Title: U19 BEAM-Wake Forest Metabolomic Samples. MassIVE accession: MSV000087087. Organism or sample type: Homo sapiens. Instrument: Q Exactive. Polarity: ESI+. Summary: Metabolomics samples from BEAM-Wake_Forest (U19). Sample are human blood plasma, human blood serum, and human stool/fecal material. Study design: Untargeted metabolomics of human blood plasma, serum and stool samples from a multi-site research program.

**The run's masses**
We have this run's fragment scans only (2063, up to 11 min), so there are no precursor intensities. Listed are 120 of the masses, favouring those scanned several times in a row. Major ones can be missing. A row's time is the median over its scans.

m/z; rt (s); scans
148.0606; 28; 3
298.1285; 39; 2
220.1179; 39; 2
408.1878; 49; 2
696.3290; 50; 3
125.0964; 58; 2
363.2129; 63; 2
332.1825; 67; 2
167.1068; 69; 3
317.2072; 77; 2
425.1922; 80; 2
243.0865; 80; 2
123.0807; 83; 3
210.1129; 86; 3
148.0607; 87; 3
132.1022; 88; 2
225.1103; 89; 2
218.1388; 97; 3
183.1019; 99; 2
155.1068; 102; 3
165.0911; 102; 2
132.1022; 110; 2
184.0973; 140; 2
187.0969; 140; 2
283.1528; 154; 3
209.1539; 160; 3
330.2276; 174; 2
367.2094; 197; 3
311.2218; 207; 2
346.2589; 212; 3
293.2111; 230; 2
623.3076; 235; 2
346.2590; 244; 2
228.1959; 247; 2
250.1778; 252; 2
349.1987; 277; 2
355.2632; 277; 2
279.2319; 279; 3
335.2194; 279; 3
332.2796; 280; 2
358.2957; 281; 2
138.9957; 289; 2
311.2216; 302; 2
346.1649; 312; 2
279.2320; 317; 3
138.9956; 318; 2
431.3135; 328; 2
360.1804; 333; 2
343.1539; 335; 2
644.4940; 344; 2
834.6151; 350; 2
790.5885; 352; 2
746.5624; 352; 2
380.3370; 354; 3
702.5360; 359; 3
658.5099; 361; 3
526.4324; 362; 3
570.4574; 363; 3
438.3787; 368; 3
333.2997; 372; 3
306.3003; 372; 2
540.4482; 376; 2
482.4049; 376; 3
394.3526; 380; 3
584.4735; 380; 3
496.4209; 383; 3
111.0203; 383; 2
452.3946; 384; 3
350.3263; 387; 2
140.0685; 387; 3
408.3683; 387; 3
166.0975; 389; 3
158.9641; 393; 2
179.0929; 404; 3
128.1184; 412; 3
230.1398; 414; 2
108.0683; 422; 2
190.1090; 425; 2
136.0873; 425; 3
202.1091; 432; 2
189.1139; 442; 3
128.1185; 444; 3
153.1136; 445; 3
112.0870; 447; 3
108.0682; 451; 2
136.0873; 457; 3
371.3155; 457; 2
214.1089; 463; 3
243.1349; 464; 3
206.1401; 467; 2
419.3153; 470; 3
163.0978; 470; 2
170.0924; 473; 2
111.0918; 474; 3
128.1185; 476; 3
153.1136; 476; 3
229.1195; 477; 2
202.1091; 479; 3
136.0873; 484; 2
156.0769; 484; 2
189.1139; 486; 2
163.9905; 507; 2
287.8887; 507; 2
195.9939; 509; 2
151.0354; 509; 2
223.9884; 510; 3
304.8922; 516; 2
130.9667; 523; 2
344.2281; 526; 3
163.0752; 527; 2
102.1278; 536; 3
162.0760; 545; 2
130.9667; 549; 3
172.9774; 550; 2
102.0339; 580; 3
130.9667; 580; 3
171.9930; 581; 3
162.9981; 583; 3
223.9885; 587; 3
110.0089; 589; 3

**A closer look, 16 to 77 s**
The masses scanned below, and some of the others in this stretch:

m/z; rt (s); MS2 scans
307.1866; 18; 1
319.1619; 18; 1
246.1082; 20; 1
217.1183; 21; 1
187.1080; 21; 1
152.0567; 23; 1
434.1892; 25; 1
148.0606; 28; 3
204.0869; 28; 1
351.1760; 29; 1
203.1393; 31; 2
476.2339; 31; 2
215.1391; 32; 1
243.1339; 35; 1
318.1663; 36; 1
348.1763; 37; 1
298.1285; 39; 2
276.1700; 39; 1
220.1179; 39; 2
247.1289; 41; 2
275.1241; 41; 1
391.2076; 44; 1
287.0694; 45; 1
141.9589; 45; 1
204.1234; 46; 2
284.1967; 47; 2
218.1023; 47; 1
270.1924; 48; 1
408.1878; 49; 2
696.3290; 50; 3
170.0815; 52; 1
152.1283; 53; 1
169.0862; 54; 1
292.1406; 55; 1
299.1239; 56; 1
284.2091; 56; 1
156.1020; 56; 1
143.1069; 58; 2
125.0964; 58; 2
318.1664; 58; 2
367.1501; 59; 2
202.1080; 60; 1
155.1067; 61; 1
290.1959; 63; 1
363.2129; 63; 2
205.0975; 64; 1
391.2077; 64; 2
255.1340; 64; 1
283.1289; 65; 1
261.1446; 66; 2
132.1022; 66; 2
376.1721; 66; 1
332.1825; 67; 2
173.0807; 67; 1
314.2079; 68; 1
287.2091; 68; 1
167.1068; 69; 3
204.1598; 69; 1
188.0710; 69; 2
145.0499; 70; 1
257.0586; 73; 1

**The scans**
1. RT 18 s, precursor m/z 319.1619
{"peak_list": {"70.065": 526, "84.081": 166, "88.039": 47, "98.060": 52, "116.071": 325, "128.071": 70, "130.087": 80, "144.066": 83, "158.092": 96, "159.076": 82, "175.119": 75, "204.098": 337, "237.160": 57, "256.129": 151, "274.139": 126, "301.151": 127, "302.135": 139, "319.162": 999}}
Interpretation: Ion C12H23N4O6+, likely [M+H]+ of C12H22N4O6; structure open. Confidence 0.83. Likely class: Carboxylic acids and derivatives.
Structure candidates for C12H22N4O6 [M+H]+, most likely first: 0.32 Imidazolone A, NC(CCCN=C1NC(=O)C(CC(O)C(O)CO)N1)C(=O)O; 0.09 NC1=NC(CC(O)C(O)CO)C(=O)N1CCCC(N)C(=O)O; 0.07 N=C1NC(=O)C(CC(O)C(O)CO)N1CCCC(N)C(=O)O; 0.04 CC1(O)NC(=NCCCC(N)C(=O)O)NC(C)(C(=O)O)C1O; 0.48 something else
Peak formulas, by exact mass: m/z 70.065 C4H8N+; m/z 84.081 C5H10N+; m/z 88.039 C3H6NO2+; m/z 98.060 C5H8NO+; m/z 116.071 C5H10NO2+; m/z 128.071 C6H10NO2+; m/z 130.087 C6H12NO2+; m/z 144.066 C6H10NO3+; m/z 158.092 C6H12N3O2+; m/z 159.076 C6H11N2O3+; m/z 175.119 C6H15N4O2+; m/z 204.098 C7H14N3O4+; m/z 256.129 C11H18N3O4+ (CH5NO2 lost); m/z 274.139 C11H20N3O5+ (CH3NO lost); m/z 301.151 C12H21N4O5+ (H2O lost); m/z 302.135 C12H20N3O6+ (NH3 lost); m/z 319.162 precursor

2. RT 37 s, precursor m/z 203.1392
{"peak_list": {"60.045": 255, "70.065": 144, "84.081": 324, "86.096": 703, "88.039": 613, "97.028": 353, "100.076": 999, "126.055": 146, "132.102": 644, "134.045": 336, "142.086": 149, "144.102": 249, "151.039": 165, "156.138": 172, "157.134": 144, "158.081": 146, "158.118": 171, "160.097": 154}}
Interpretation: Ion C9H19N2O3+, likely [M+H]+ of C9H18N2O3; structure open. Confidence 0.90. Likely class: Carboxylic acids and derivatives.
Structure candidates for C9H18N2O3 [M+H]+, most likely first: 0.11 Ala-Leu, CC(C)CC(NC(=O)C(C)N)C(=O)O; 0.08 Ala-Ile, CCC(C)C(NC(=O)C(C)N)C(=O)O; 0.81 something else
Peak formulas, by exact mass: m/z 60.045 C2H6NO+; m/z 70.065 C4H8N+; m/z 84.081 C5H10N+; m/z 86.096 C5H12N+; m/z 88.039 C3H6NO2+; m/z 97.028 C5H5O2+; m/z 100.076 C5H10NO+; m/z 126.055 C6H8NO2+; m/z 132.102 C6H14NO2+ (C3H5NO lost); m/z 142.086 C7H12NO2+ (C2H7NO lost); m/z 144.102 C7H14NO2+ (C2H5NO lost); m/z 157.134 C8H17N2O+ (CH2O2 lost); m/z 158.081 C7H12NO3+ (C2H7N lost); m/z 158.118 C8H16NO2+ (CH3NO lost); m/z 160.097 C7H14NO3+ (C2H5N lost)

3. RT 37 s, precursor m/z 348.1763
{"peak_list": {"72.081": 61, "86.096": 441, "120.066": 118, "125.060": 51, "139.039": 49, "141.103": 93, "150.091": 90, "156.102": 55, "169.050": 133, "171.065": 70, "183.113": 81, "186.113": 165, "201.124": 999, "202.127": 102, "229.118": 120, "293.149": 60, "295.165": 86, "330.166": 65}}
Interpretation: Ion C14H26N3O7+, likely [M+H]+ of C14H25N3O7; structure open. Confidence 0.99. Likely class: Polypeptides.
Peak formulas, by exact mass: m/z 72.081 C4H10N+; m/z 86.096 C5H12N+; m/z 120.066 C4H10NO3+; m/z 125.060 C7H9O2+; m/z 139.039 C7H7O3+; m/z 141.103 C7H13N2O+; m/z 150.091 C9H12NO+; m/z 156.102 C8H14NO2+; m/z 169.050 C8H9O4+; m/z 171.065 C8H11O4+; m/z 183.113 C9H15N2O2+; m/z 186.113 C9H16NO3+; m/z 201.124 C9H17N2O3+; m/z 229.118 C10H17N2O4+; m/z 330.166 C14H24N3O6+ (H2O lost)

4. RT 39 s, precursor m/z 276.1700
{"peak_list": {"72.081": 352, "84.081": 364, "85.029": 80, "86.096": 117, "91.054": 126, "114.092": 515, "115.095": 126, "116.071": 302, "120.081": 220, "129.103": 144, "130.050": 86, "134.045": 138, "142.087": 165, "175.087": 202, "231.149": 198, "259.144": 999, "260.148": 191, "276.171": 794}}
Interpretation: The ion is C15H22N3O2+. Confidence 0.98.
Peak formulas, by exact mass: m/z 72.081 C4H10N+; m/z 84.081 C5H10N+; m/z 85.029 C4H5O2+; m/z 86.096 C5H12N+; m/z 91.054 C7H7+; m/z 114.092 C6H12NO+; m/z 116.071 C5H10NO2+; m/z 120.081 C8H10N+; m/z 129.103 C6H13N2O+; m/z 142.087 C7H12NO2+; m/z 175.087 C10H11N2O+; m/z 231.149 C14H19N2O+ (CH3NO lost); m/z 259.144 C15H19N2O2+ (NH3 lost); m/z 276.171 precursor

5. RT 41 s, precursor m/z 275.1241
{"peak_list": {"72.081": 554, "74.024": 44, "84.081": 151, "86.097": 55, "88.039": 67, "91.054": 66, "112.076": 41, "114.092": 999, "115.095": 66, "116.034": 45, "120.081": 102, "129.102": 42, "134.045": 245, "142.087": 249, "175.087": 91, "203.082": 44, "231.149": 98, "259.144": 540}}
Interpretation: Ion C11H19N2O6+, likely [M+H]+ of C11H18N2O6; structure open. Confidence 0.95. Likely class: Carboxylic acids and derivatives.
Peak formulas, by exact mass: m/z 72.081 C4H10N+; m/z 74.024 C2H4NO2+; m/z 84.081 C5H10N+; m/z 86.097 C5H12N+; m/z 88.039 C3H6NO2+; m/z 91.054 C7H7+; m/z 112.076 C6H10NO+; m/z 114.092 C6H12NO+; m/z 116.034 C4H6NO3+; m/z 120.081 C8H10N+; m/z 129.102 C6H13N2O+; m/z 134.045 C4H8NO4+; m/z 142.087 C7H12NO2+; m/z 175.087 C10H11N2O+; m/z 203.082 C11H11N2O2+

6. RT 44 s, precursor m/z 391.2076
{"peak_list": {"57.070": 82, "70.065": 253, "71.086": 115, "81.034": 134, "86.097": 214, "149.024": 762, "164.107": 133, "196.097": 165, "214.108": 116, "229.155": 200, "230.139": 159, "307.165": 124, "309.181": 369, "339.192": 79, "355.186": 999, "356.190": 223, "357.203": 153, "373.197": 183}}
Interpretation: Best ion formula, uncertain: C17H31N2O8+. This spectrum alone may not be enough to confirm it. Confidence 0.70.
Peak formulas, by exact mass: m/z 57.070 C4H9+; m/z 70.065 C4H8N+; m/z 71.086 C5H11+; m/z 81.034 C5H5O+; m/z 86.097 C5H12N+; m/z 149.024 C8H5O3+; m/z 164.107 C10H14NO+; m/z 196.097 C10H14NO3+; m/z 214.108 C10H16NO4+; m/z 229.155 C11H21N2O3+; m/z 230.139 C11H20NO4+; m/z 307.165 C16H23N2O4+; m/z 309.181 C16H25N2O4+; m/z 355.186 C17H27N2O6+ (2 H2O lost); m/z 373.197 C17H29N2O7+ (H2O lost)

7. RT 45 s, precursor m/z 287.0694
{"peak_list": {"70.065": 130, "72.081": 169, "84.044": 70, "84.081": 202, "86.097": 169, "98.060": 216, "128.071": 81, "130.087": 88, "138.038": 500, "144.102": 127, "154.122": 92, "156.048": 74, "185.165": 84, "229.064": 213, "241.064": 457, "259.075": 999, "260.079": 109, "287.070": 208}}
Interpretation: Ion C11H15N2O5S+, likely [M+H]+ of C11H14N2O5S; structure open. Confidence 0.73.
Peak formulas, by exact mass: m/z 70.065 C4H8N+; m/z 72.081 C4H10N+; m/z 84.044 C4H6NO+; m/z 84.081 C5H10N+; m/z 86.097 C5H12N+; m/z 98.060 C5H8NO+; m/z 128.071 C6H10NO2+; m/z 130.087 C6H12NO2+; m/z 138.038 C7H8NS+; m/z 156.048 C7H10NOS+; m/z 229.064 C9H13N2O3S+ (C2H2O2 lost); m/z 241.064 C10H13N2O3S+ (CH2O2 lost); m/z 259.075 C10H15N2O4S+ (CO lost); m/z 287.070 precursor

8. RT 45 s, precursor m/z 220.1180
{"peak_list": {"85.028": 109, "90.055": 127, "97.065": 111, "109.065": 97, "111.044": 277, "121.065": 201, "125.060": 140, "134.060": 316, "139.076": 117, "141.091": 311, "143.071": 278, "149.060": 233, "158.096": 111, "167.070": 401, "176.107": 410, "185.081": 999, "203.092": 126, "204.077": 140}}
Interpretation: The ion is C9H18NO5+. Confidence 1.00.
Peak formulas, by exact mass: m/z 85.028 C4H5O2+; m/z 97.065 C6H9O+; m/z 109.065 C7H9O+; m/z 111.044 C6H7O2+; m/z 121.065 C8H9O+; m/z 125.060 C7H9O2+; m/z 139.076 C8H11O2+; m/z 141.091 C8H13O2+ (CH5NO3 lost); m/z 143.071 C7H11O3+ (C2H7NO2 lost); m/z 149.060 C9H9O2+; m/z 167.070 C9H11O3+ (2 H2O + NH3 lost); m/z 185.081 C9H13O4+ (H2O + NH3 lost); m/z 203.092 C9H15O5+ (NH3 lost)

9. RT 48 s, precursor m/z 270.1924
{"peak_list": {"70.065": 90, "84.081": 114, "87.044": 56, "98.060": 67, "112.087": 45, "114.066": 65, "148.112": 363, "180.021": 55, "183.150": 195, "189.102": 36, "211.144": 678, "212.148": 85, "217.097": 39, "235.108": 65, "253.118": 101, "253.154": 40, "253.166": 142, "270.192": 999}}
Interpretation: Ion C12H24N5O2+, likely [M+H]+ of C12H23N5O2; structure open. Confidence 0.76.
Structure candidates for C12H23N5O2 [M+H]+, most likely first: 0.46 cyclo(L-Leu-Arg), CC(C)CC1NC(=O)C(CCCNC(=N)N)NC1=O; 0.05 CCC(C)C1NC(=O)C(CCCNC(=N)N)NC1=O (in silico); 0.49 something else
Peak formulas, by exact mass: m/z 70.065 C4H8N+; m/z 84.081 C5H10N+; m/z 87.044 C4H7O2+; m/z 98.060 C5H8NO+; m/z 112.087 C5H10N3+; m/z 114.066 C4H8N3O+; m/z 148.112 C10H14N+; m/z 183.150 C10H19N2O+ (C2H5N3O lost); m/z 211.144 C11H19N2O2+ (CH5N3 lost); m/z 253.166 C12H21N4O2+ (NH3 lost); m/z 270.192 precursor

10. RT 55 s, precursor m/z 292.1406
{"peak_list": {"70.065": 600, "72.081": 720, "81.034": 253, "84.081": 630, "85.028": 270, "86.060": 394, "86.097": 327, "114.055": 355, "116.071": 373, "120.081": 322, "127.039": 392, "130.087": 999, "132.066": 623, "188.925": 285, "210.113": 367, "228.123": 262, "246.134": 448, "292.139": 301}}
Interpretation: Best ion formula, uncertain: C13H18N5O3+. Another ion of the same compound would help confirm this. Confidence 0.59.
Peak formulas, by exact mass: m/z 70.065 C4H8N+; m/z 72.081 C4H10N+; m/z 81.034 C5H5O+; m/z 84.081 C5H10N+; m/z 85.028 C4H5O2+; m/z 86.060 C4H8NO+; m/z 86.097 C5H12N+; m/z 114.055 C5H8NO2+; m/z 116.071 C5H10NO2+; m/z 120.081 C8H10N+; m/z 127.039 C6H7O3+; m/z 130.087 C6H12NO2+; m/z 132.066 C5H10NO3+; m/z 210.113 C11H16NO3+ (C2H2N4 lost); m/z 292.139 precursor

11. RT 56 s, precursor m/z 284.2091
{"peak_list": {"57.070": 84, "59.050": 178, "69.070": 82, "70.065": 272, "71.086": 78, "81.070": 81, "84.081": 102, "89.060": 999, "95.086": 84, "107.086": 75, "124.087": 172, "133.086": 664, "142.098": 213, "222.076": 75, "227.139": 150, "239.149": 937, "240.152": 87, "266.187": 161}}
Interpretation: By mass alone: 142.098 C6H12N3O+, 124.087 C6H10N3+, 107.086 C8H11+, 95.086 C7H11+, 84.081 C5H10N+, 81.070 C6H9+, 71.086 C5H11+, 70.065 C4H8N+, 69.070 C5H9+, 59.050 C3H7O+, 57.070 C4H9+. Possible markers: 70.065 (proline immonium).

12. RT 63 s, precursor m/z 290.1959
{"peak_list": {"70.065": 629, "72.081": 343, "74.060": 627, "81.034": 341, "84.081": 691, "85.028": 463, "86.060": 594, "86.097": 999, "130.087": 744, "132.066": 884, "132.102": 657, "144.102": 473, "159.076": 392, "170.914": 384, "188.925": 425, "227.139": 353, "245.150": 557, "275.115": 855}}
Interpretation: CAR 7:0;O, C14H27NO5, [M+H]+; acylcarnitine by its class-specific fragments. Only the carbons, unsaturation and extra oxygens of the chain are known.
Peak formulas, by exact mass: m/z 70.065 C4H8N+; m/z 72.081 C4H10N+; m/z 74.060 C3H8NO+; m/z 81.034 C5H5O+; m/z 84.081 C5H10N+; m/z 85.028 C4H5O2+; m/z 86.060 C4H8NO+; m/z 86.097 C5H12N+; m/z 130.087 C6H12NO2+; m/z 132.066 C5H10NO3+; m/z 132.102 C6H14NO2+; m/z 144.102 C7H14NO2+

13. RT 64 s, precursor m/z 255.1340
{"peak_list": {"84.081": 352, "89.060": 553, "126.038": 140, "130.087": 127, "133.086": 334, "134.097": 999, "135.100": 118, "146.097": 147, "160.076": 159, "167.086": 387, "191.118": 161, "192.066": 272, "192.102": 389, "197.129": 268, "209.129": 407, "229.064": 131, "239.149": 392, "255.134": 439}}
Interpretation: Ion C12H19N2O4+, likely [M+H]+ of C12H18N2O4; structure open. Confidence 0.80.
Peak formulas, by exact mass: m/z 84.081 C5H10N+; m/z 89.060 C4H9O2+; m/z 130.087 C6H12NO2+; m/z 133.086 C6H13O3+; m/z 134.097 C9H12N+; m/z 146.097 C10H12N+; m/z 160.076 C10H10NO+; m/z 191.118 C11H15N2O+ (CH2O2 + H2O lost); m/z 192.066 C10H10NO3+; m/z 192.102 C11H14NO2+ (CH5NO2 lost); m/z 197.129 C10H17N2O2+ (C2H2O2 lost); m/z 209.129 C11H17N2O2+ (CH2O2 lost); m/z 255.134 precursor

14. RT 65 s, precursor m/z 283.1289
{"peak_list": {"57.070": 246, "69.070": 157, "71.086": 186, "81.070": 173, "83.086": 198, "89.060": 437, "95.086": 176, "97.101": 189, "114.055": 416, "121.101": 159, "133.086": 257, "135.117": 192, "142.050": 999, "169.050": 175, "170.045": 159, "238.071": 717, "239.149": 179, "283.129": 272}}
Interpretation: Ion C13H19N2O5+, likely [M+NH4]+ of C13H15NO5; structure open. Confidence 0.84. Likely class: Carboxylic acids and derivatives.
Peak formulas, by exact mass: m/z 57.070 C4H9+; m/z 69.070 C5H9+; m/z 71.086 C5H11+; m/z 81.070 C6H9+; m/z 83.086 C6H11+; m/z 89.060 C4H9O2+; m/z 95.086 C7H11+; m/z 97.101 C7H13+; m/z 114.055 C5H8NO2+; m/z 121.101 C9H13+; m/z 133.086 C6H13O3+; m/z 135.117 C10H15+; m/z 142.050 C6H8NO3+; m/z 169.050 C8H9O4+; m/z 170.045 C7H8NO4+; m/z 238.071 C11H12NO5+ (C2H7N lost); m/z 283.129 precursor

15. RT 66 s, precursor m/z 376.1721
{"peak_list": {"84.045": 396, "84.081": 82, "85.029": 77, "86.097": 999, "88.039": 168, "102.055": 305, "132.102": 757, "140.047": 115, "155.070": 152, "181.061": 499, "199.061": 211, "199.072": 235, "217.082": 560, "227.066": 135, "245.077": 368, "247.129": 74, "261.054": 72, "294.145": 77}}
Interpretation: Ion C15H26N3O8+, likely [M+H]+ of C15H25N3O8; structure open. Confidence 0.99. Likely class: Polypeptides.
Peak formulas, by exact mass: m/z 84.045 C4H6NO+; m/z 84.081 C5H10N+; m/z 85.029 C4H5O2+; m/z 86.097 C5H12N+; m/z 88.039 C3H6NO2+; m/z 102.055 C4H8NO2+; m/z 132.102 C6H14NO2+; m/z 140.047 C7H8O3+•; m/z 155.070 C8H11O3+; m/z 181.061 C8H9N2O3+; m/z 199.061 C9H11O5+; m/z 199.072 C8H11N2O4+; m/z 217.082 C8H13N2O5+; m/z 227.066 C9H11N2O5+; m/z 245.077 C9H13N2O6+; m/z 247.129 C10H19N2O5+; m/z 294.145 C14H20N3O4+

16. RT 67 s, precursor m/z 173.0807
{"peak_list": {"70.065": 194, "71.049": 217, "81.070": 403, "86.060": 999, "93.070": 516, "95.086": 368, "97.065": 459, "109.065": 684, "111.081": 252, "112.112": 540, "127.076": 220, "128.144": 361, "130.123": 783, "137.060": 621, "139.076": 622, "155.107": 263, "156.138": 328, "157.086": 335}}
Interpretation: Losses from the precursor: 2 H2O to 137.060, CH2O2 to 127.076, CH2O2 + H2O to 109.065. By mass alone: 157.086 C8H13O3+, 139.076 C8H11O2+, 127.076 C7H11O2+, 111.081 C7H11O+, 109.065 C7H9O+, 97.065 C6H9O+, 95.086 C7H11+, 93.070 C7H9+, 81.070 C6H9+, 71.049 C4H7O+, 70.065 C4H8N+. Possible markers: 70.065 (proline immonium).

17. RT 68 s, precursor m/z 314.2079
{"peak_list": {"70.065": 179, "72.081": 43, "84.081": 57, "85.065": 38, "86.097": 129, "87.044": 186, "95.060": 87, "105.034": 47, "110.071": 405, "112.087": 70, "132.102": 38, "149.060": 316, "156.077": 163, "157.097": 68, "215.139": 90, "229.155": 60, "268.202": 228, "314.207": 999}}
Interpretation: Ion C15H28N3O4+, likely [M+H]+ of C15H27N3O4; structure open. Confidence 0.84.
Peak formulas, by exact mass: m/z 70.065 C4H8N+; m/z 72.081 C4H10N+; m/z 84.081 C5H10N+; m/z 85.065 C5H9O+; m/z 86.097 C5H12N+; m/z 87.044 C4H7O2+; m/z 95.060 C5H7N2+; m/z 105.034 C7H5O+; m/z 110.071 C5H8N3+; m/z 112.087 C5H10N3+; m/z 132.102 C6H14NO2+; m/z 149.060 C9H9O2+; m/z 156.077 C6H10N3O2+; m/z 157.097 C7H13N2O2+; m/z 215.139 C10H19N2O3+ (C5H9NO lost); m/z 229.155 C11H21N2O3+ (C4H7NO lost); m/z 268.202 C14H26N3O2+ (CH2O2 lost); m/z 314.207 precursor

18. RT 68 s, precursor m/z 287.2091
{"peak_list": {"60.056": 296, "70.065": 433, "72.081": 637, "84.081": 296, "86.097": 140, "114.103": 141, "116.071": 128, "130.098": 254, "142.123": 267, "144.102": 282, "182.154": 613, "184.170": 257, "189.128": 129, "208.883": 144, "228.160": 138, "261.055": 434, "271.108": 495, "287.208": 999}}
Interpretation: Best ion formula, uncertain: C13H27N4O3+. Confidence 0.65.
Peak formulas, by exact mass: m/z 70.065 C4H8N+; m/z 72.081 C4H10N+; m/z 84.081 C5H10N+; m/z 86.097 C5H12N+; m/z 114.103 C5H12N3+; m/z 116.071 C5H10NO2+; m/z 130.098 C5H12N3O+; m/z 142.123 C8H16NO+; m/z 144.102 C7H14NO2+; m/z 182.154 C11H20NO+; m/z 184.170 C11H22NO+; m/z 228.160 C12H22NO3+ (CH5N3 lost); m/z 287.208 precursor

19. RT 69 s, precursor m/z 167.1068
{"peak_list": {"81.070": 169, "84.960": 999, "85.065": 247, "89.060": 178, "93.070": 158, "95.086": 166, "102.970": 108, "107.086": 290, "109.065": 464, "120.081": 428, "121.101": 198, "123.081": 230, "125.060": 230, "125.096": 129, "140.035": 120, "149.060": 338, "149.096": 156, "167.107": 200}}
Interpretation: Losses from the precursor: C3H6 to 125.060, CH2O2 to 121.101, C2H4O2 to 107.086, C6H6 to 89.060. By mass alone: 149.096 C10H13O+, 125.096 C8H13O+, 125.060 C7H9O2+, 123.081 C8H11O+, 121.101 C9H13+, 120.081 C8H10N+, 109.065 C7H9O+, 107.086 C8H11+, 95.086 C7H11+, 93.070 C7H9+, 89.060 C4H9O2+, 85.065 C5H9O+, 81.070 C6H9+. Possible markers: 120.081 (phenylalanine immonium), 89.060 (polyethylene glycol unit).

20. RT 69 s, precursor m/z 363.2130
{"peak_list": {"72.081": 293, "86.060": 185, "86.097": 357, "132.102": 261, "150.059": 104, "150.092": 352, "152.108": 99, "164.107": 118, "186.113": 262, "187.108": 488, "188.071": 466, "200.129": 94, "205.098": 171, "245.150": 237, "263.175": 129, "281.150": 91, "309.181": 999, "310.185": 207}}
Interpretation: Ion C16H31N2O7+, likely [M+H]+ of C16H30N2O7; structure open. Confidence 0.82.
Peak formulas, by exact mass: m/z 72.081 C4H10N+; m/z 86.060 C4H8NO+; m/z 86.097 C5H12N+; m/z 132.102 C6H14NO2+; m/z 150.092 C9H12NO+; m/z 152.108 C9H14NO+; m/z 164.107 C10H14NO+; m/z 186.113 C9H16NO3+; m/z 187.108 C8H15N2O3+; m/z 188.071 C11H10NO2+; m/z 200.129 C10H18NO3+; m/z 245.150 C11H21N2O4+; m/z 263.175 C15H23N2O2+; m/z 281.150 C14H21N2O4+; m/z 309.181 C16H25N2O4+ (3 H2O lost)

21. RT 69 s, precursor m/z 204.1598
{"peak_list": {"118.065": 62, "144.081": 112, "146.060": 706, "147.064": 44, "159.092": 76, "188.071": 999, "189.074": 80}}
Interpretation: Unknown.

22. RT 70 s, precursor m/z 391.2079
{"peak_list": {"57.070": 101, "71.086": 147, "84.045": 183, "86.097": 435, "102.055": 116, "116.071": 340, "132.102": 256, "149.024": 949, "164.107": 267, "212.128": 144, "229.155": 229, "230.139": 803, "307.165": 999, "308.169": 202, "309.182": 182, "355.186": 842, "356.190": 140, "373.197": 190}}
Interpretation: Ion C17H31N2O8+, likely [M+H]+ of C17H30N2O8; structure open. A better scan would help confirm this. Confidence 0.84.
Peak formulas, by exact mass: m/z 57.070 C4H9+; m/z 71.086 C5H11+; m/z 84.045 C4H6NO+; m/z 86.097 C5H12N+; m/z 102.055 C4H8NO2+; m/z 116.071 C5H10NO2+; m/z 132.102 C6H14NO2+; m/z 149.024 C8H5O3+; m/z 164.107 C10H14NO+; m/z 212.128 C11H18NO3+; m/z 229.155 C11H21N2O3+; m/z 230.139 C11H20NO4+; m/z 307.165 C16H23N2O4+; m/z 309.182 C16H25N2O4+; m/z 355.186 C17H27N2O6+ (2 H2O lost); m/z 373.197 C17H29N2O7+ (H2O lost)

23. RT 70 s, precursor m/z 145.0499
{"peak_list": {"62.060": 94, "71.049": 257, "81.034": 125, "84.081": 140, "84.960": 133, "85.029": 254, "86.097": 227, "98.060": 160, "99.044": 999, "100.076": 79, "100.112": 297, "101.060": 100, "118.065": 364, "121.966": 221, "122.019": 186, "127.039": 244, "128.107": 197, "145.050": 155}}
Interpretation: Losses from the precursor: H2O to 127.039, CH2O2 to 99.044, C2H4O2 to 85.029, C2H2O3 to 71.049. By mass alone: 127.039 C6H7O3+, 101.060 C5H9O2+, 99.044 C5H7O2+, 85.029 C4H5O2+, 81.034 C5H5O+, 71.049 C4H7O+.

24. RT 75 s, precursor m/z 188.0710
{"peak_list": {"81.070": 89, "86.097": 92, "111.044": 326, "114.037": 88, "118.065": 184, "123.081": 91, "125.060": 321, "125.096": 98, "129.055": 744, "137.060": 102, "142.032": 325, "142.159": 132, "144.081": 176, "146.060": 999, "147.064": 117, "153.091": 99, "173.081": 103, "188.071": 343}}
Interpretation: Best ion formula, uncertain: C11H10NO2+. May be an in-source fragment.

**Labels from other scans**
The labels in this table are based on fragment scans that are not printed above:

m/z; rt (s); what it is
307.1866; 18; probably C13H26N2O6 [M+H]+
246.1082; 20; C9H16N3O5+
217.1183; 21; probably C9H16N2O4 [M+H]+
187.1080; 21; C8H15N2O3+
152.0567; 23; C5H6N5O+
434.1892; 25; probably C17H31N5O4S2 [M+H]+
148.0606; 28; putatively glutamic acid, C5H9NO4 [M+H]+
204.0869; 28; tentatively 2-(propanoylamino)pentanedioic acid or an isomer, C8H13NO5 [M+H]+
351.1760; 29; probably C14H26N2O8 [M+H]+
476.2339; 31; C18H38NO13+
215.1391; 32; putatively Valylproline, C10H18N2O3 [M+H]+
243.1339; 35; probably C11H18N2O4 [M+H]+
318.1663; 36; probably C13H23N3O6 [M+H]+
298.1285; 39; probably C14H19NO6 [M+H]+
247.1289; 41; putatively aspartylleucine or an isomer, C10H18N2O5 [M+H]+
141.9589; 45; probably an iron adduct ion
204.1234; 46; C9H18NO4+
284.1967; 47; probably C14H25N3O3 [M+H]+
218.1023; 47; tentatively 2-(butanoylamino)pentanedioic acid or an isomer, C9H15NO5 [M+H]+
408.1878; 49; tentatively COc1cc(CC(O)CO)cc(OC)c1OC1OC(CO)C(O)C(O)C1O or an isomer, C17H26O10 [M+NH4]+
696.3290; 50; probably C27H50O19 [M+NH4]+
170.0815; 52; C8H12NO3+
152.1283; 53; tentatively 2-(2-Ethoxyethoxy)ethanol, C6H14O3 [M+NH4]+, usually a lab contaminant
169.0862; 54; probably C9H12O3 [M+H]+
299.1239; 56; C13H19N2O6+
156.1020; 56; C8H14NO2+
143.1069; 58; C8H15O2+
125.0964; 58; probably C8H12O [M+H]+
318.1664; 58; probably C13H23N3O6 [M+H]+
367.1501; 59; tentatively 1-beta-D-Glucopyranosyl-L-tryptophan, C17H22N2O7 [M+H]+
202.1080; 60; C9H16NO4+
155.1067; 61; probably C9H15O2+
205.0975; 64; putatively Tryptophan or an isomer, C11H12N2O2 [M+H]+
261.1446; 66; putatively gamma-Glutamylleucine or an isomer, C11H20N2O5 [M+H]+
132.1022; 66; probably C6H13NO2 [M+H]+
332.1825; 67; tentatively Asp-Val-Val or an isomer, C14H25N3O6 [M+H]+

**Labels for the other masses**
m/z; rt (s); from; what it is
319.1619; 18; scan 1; probably C12H22N4O6 [M+H]+
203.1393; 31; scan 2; probably C9H18N2O3 [M+H]+
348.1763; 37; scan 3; probably C14H25N3O7 [M+H]+
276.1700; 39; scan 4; C15H22N3O2+
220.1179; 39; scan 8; C9H18NO5+
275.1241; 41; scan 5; probably C11H18N2O6 [M+H]+
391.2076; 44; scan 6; tentatively C17H31N2O8+
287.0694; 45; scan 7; probably C11H14N2O5S [M+H]+
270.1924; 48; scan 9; probably C12H23N5O2 [M+H]+
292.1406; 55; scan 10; tentatively C13H18N5O3+
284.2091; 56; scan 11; unknown
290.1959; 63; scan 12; CAR 7:0;O, C14H27NO5 [M+H]+
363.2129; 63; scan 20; probably C16H30N2O7 [M+H]+
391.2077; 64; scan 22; probably C17H30N2O8 [M+H]+
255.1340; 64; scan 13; probably C12H18N2O4 [M+H]+
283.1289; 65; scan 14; probably C13H15NO5 [M+NH4]+
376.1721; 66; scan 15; probably C15H25N3O8 [M+H]+
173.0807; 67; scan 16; unknown
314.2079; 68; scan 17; probably C15H27N3O4 [M+H]+
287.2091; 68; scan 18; tentatively C13H27N4O3+
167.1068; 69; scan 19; unknown
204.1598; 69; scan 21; unknown
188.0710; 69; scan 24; tentatively C11H10NO2+
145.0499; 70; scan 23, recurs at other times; unknown (perhaps background, or a peak's tail)
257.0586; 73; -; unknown